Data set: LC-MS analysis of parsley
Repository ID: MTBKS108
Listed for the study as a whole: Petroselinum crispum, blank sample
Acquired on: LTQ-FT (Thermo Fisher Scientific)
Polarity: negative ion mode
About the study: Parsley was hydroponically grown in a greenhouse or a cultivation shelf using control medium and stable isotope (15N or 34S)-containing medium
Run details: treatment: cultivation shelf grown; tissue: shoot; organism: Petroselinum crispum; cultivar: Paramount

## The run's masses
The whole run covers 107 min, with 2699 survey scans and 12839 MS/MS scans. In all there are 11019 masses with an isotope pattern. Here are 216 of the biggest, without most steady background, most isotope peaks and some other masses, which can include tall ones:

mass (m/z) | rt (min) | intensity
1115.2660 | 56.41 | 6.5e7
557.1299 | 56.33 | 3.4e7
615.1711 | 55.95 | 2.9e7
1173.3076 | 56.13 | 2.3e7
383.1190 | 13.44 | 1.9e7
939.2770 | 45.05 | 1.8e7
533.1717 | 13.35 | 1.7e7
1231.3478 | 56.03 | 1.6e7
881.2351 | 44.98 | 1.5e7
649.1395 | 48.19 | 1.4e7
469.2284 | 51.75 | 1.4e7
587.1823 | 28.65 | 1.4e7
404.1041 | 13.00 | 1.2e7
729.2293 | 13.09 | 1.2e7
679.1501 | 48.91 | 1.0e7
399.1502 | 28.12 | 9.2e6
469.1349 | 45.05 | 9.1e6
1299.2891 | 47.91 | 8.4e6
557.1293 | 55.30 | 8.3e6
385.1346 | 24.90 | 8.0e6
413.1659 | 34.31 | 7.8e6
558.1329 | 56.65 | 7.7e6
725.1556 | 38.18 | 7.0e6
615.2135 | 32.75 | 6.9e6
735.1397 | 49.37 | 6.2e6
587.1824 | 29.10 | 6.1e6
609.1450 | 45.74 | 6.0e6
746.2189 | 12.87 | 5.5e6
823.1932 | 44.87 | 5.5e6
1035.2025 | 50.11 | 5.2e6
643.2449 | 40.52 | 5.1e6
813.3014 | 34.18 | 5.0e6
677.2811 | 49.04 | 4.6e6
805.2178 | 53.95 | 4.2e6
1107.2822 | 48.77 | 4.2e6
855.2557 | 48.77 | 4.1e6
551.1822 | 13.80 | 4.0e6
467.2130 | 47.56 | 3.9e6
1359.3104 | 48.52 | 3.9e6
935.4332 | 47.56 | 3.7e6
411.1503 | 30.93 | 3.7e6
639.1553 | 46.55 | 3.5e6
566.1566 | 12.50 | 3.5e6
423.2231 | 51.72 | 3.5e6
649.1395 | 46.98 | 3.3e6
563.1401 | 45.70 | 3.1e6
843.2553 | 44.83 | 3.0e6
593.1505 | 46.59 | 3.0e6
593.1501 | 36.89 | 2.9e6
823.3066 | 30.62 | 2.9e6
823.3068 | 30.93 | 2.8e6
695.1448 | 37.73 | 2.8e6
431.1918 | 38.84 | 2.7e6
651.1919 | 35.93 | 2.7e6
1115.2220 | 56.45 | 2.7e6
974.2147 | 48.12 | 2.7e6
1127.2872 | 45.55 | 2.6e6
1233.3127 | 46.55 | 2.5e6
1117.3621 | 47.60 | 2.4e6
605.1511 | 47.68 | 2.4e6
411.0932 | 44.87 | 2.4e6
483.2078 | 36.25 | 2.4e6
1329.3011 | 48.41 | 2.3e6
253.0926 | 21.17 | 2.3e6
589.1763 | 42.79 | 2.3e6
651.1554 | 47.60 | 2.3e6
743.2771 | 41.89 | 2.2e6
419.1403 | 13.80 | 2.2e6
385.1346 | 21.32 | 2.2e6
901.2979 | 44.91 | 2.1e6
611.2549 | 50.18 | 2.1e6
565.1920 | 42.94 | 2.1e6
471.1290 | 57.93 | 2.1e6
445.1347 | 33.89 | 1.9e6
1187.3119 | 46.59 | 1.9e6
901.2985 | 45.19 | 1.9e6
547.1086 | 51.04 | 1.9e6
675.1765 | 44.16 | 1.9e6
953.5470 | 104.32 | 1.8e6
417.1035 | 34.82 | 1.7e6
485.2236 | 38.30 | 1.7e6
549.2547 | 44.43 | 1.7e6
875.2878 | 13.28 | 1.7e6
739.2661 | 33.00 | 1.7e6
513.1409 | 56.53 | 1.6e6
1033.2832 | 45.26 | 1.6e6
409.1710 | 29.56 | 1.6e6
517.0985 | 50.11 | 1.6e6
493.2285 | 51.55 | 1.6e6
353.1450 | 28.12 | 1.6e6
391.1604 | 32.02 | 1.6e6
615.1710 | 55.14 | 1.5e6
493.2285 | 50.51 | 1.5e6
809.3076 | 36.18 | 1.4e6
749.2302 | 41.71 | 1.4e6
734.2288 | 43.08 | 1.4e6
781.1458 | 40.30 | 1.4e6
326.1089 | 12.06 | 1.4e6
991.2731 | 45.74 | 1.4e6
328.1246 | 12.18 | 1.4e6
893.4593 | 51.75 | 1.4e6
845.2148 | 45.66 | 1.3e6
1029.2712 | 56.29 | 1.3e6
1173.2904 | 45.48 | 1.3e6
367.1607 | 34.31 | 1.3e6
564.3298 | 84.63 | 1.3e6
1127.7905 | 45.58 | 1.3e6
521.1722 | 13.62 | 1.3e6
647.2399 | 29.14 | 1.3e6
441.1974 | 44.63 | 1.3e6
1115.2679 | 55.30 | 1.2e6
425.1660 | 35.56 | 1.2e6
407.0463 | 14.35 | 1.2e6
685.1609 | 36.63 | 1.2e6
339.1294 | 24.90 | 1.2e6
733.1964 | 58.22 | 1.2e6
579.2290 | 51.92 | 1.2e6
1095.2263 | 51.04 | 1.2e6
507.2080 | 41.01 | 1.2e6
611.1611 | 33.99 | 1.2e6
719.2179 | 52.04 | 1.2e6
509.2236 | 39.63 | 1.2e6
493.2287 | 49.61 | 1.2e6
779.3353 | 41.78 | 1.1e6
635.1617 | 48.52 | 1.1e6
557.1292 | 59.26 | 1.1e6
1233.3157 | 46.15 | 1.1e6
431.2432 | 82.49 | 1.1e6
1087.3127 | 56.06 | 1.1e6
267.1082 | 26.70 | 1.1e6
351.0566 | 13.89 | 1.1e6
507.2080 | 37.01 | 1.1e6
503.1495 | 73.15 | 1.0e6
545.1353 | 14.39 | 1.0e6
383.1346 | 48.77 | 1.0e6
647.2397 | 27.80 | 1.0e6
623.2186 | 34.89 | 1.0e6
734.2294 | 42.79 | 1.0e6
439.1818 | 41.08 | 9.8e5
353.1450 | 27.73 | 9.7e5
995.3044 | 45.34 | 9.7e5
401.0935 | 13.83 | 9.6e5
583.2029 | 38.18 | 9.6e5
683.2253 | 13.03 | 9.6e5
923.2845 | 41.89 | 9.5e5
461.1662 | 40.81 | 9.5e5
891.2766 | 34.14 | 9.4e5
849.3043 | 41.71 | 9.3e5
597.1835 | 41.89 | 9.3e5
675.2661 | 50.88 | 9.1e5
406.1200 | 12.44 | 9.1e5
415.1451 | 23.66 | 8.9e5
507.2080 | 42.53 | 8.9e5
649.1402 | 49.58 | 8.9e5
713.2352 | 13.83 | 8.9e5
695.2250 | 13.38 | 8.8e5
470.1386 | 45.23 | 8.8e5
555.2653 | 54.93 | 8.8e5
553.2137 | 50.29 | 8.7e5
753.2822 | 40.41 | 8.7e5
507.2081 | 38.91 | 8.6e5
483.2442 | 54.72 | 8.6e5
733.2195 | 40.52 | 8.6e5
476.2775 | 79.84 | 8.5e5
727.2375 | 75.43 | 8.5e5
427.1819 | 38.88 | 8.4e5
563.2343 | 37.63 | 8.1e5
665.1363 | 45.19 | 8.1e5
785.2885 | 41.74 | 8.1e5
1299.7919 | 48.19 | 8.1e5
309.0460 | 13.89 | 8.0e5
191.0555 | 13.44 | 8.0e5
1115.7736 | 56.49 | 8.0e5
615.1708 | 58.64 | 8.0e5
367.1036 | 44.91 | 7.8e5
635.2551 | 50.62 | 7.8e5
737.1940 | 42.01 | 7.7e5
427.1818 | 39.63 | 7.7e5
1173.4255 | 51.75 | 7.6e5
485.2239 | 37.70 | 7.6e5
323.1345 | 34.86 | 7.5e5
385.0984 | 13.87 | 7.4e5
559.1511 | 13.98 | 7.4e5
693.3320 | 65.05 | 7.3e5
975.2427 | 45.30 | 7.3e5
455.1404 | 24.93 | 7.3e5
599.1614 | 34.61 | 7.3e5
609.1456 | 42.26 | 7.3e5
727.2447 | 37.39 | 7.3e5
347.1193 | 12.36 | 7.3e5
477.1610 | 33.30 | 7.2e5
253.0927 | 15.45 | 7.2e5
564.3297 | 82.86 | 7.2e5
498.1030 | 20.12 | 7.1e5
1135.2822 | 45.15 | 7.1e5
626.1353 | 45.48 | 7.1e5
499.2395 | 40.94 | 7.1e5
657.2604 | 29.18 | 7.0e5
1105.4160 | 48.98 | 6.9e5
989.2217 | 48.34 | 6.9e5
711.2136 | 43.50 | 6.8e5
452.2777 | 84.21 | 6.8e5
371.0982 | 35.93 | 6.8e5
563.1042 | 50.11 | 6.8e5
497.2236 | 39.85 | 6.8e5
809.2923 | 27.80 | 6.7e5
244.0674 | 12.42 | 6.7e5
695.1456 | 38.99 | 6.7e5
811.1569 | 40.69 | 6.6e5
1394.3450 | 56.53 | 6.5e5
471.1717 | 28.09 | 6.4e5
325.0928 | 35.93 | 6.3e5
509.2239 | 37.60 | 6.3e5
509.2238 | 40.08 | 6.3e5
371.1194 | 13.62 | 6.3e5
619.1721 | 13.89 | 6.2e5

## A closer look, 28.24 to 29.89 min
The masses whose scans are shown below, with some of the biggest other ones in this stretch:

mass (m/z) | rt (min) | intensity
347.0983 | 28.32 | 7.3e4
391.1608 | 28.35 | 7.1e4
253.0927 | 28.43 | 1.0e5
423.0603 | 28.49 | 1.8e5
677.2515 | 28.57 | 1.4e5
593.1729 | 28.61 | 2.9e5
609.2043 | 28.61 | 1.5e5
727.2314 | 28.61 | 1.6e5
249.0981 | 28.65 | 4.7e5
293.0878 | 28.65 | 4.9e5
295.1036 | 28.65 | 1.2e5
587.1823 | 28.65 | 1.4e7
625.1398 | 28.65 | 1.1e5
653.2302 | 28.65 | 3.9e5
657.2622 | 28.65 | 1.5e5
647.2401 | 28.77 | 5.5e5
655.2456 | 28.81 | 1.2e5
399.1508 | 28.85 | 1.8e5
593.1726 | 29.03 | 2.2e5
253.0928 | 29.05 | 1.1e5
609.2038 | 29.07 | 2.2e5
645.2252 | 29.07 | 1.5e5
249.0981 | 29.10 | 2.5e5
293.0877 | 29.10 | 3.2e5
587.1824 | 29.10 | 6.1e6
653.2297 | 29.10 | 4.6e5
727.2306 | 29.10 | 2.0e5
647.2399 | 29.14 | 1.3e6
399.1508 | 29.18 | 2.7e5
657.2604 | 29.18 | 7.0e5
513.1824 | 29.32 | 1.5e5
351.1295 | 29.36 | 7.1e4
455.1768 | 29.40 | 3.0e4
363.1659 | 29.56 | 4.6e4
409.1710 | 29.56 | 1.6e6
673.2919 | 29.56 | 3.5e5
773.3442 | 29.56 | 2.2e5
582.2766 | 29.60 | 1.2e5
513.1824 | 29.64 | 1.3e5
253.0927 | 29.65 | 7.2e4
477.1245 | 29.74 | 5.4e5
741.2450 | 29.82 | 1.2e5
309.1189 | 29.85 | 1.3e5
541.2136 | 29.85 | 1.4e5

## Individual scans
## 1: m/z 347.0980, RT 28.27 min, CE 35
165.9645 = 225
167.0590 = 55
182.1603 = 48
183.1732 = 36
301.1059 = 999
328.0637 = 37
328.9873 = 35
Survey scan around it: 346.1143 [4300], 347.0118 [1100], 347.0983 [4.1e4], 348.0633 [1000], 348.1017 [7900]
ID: Tentative composition C14H19O10-. A better scan would help confirm this. Much of the strong signal is not assigned to this ion.

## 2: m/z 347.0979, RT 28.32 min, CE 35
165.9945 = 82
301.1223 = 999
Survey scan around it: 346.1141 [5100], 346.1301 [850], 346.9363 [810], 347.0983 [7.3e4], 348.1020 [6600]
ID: Tentative composition C14H19O10-. A better scan would help confirm this. Much of the strong signal is not assigned to this ion.

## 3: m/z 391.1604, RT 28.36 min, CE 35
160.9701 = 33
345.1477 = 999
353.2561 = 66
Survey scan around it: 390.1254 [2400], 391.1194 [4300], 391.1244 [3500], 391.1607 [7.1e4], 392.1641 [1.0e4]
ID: Tentative composition C17H27O10-. A better scan would help confirm this. Much of the strong signal is not assigned to this ion.

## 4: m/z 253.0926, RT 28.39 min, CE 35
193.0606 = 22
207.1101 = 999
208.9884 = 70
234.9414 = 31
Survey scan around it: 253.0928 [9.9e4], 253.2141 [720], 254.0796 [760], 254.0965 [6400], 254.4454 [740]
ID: Tentative composition C9H17O8-. Much of the strong signal is not assigned to this ion.

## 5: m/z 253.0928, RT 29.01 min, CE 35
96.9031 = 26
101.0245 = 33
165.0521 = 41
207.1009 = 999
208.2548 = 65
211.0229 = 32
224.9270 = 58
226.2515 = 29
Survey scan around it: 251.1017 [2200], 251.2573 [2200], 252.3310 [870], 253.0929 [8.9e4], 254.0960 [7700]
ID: Tentative composition C9H17O8-. Much of the strong signal is not assigned to this ion.

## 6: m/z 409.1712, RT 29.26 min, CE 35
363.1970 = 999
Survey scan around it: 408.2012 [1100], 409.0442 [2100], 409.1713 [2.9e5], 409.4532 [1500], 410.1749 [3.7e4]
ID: Composition C17H29O11-; not identified further. A better scan would help confirm this. Much of the strong signal is not assigned to this ion.

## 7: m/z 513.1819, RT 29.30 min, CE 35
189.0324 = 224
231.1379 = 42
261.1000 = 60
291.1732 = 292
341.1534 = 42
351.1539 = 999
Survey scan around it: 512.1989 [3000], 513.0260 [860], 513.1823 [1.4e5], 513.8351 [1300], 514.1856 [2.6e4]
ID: Composition C20H33O15-; not identified further. A better scan would help confirm this.

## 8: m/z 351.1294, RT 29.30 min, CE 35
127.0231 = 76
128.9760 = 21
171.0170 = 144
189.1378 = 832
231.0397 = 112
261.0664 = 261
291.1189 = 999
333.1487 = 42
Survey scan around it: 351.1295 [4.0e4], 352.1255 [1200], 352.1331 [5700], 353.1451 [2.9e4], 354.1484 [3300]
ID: Tentative composition C14H23O10-. A better scan would help confirm this. Much of the strong signal is not assigned to this ion.

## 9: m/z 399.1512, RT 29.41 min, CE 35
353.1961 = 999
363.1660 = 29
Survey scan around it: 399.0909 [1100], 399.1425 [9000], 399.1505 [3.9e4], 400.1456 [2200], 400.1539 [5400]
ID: Composition C15H27O12-; not identified further. A better scan would help confirm this. Much of the strong signal is not assigned to this ion.

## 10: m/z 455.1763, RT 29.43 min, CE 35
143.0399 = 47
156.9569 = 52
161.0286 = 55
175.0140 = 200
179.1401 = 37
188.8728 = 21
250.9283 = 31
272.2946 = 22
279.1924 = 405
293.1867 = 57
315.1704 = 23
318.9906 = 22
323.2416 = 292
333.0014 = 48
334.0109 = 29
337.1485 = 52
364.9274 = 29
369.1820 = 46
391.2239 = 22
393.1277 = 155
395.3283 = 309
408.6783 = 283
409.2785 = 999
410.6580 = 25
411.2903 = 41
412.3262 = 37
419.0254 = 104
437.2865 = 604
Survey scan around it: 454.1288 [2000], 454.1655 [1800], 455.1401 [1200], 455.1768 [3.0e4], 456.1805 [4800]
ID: Tentative composition C18H31O13-. This ion alone may not settle the call. Much of the strong signal is not assigned to this ion.

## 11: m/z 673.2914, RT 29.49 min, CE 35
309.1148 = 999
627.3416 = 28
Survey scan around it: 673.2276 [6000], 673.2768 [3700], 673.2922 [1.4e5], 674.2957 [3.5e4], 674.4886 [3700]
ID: Candidate ion formulas, none certain: C41H41N2O7- 0.21.

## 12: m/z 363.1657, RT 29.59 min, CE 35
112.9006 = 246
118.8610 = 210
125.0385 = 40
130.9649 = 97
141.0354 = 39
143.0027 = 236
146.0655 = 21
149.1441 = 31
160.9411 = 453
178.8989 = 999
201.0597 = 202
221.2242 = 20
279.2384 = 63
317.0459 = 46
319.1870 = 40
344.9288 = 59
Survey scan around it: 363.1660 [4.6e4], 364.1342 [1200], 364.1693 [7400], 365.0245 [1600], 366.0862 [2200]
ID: Tentative composition C16H27O9-. This ion alone may not settle the call. Much of the strong signal is not assigned to this ion.

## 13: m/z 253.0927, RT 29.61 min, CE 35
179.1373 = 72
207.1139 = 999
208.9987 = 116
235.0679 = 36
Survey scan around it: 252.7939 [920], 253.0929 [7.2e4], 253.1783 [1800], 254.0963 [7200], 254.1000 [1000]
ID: Tentative composition C9H17O8-. Much of the strong signal is not assigned to this ion.

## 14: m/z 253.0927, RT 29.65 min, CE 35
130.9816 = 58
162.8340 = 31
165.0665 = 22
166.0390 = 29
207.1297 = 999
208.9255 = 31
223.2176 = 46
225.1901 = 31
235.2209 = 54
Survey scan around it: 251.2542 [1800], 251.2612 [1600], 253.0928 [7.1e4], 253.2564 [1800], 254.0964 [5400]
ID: Tentative composition C9H17O8-. Much of the strong signal is not assigned to this ion.

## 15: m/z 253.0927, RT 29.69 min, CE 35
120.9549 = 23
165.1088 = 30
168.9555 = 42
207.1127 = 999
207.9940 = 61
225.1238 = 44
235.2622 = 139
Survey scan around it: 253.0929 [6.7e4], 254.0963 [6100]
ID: Tentative composition C9H17O8-. Much of the strong signal is not assigned to this ion.

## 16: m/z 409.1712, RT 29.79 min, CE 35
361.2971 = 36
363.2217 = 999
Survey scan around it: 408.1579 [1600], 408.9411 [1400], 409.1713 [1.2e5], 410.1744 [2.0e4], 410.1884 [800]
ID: Tentative composition C17H29O11-. A better scan would help confirm this. Much of the strong signal is not assigned to this ion.

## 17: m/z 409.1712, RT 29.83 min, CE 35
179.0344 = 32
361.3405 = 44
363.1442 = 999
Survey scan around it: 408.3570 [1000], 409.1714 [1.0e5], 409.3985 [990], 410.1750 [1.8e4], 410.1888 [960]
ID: Tentative composition C17H29O11-. A better scan would help confirm this. Much of the strong signal is not assigned to this ion.

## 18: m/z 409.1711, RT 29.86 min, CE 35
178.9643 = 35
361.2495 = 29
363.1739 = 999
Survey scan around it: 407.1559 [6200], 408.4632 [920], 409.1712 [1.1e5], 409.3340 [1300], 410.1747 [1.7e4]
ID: Tentative composition C17H29O11-. A better scan would help confirm this. Much of the strong signal is not assigned to this ion.

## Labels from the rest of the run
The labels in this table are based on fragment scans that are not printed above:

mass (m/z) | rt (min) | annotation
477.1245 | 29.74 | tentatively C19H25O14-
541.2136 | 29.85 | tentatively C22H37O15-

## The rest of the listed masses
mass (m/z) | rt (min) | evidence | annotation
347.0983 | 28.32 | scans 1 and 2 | tentatively C14H19O10- (the spectrum may be mixed)
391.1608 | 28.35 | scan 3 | tentatively C17H27O10- (the spectrum may be mixed)
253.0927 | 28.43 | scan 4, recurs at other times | tentatively C9H17O8- (the spectrum may be mixed) (perhaps background, or a peak's tail)
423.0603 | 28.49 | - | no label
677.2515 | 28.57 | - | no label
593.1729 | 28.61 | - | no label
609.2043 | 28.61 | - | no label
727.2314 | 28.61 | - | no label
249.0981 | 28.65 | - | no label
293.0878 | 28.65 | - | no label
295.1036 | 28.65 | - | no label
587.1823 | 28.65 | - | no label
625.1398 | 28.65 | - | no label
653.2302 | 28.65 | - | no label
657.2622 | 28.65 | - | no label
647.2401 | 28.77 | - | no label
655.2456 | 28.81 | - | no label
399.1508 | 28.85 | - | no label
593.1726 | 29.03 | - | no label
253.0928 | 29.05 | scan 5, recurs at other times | tentatively C9H17O8- (the spectrum may be mixed) (perhaps background, or a peak's tail)
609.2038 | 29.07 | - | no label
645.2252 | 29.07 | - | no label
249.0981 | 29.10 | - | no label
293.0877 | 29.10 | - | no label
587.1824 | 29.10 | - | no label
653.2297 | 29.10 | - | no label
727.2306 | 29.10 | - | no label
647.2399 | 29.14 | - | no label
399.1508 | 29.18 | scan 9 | probably C15H27O12- (the spectrum may be mixed)
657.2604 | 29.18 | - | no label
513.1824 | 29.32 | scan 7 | probably C20H33O15-
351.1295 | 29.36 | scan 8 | tentatively C14H23O10- (the spectrum may be mixed)
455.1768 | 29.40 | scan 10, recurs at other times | tentatively C18H31O13- (the spectrum may be mixed) (perhaps background, or a peak's tail)
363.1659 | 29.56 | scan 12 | tentatively C16H27O9- (the spectrum may be mixed)
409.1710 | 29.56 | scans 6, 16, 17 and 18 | probably C17H29O11- (the spectrum may be mixed)
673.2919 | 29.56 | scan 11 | no label
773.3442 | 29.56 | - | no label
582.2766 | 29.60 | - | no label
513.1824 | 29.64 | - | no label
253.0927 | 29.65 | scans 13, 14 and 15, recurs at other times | tentatively C9H17O8- (the spectrum may be mixed) (perhaps background, or a peak's tail)
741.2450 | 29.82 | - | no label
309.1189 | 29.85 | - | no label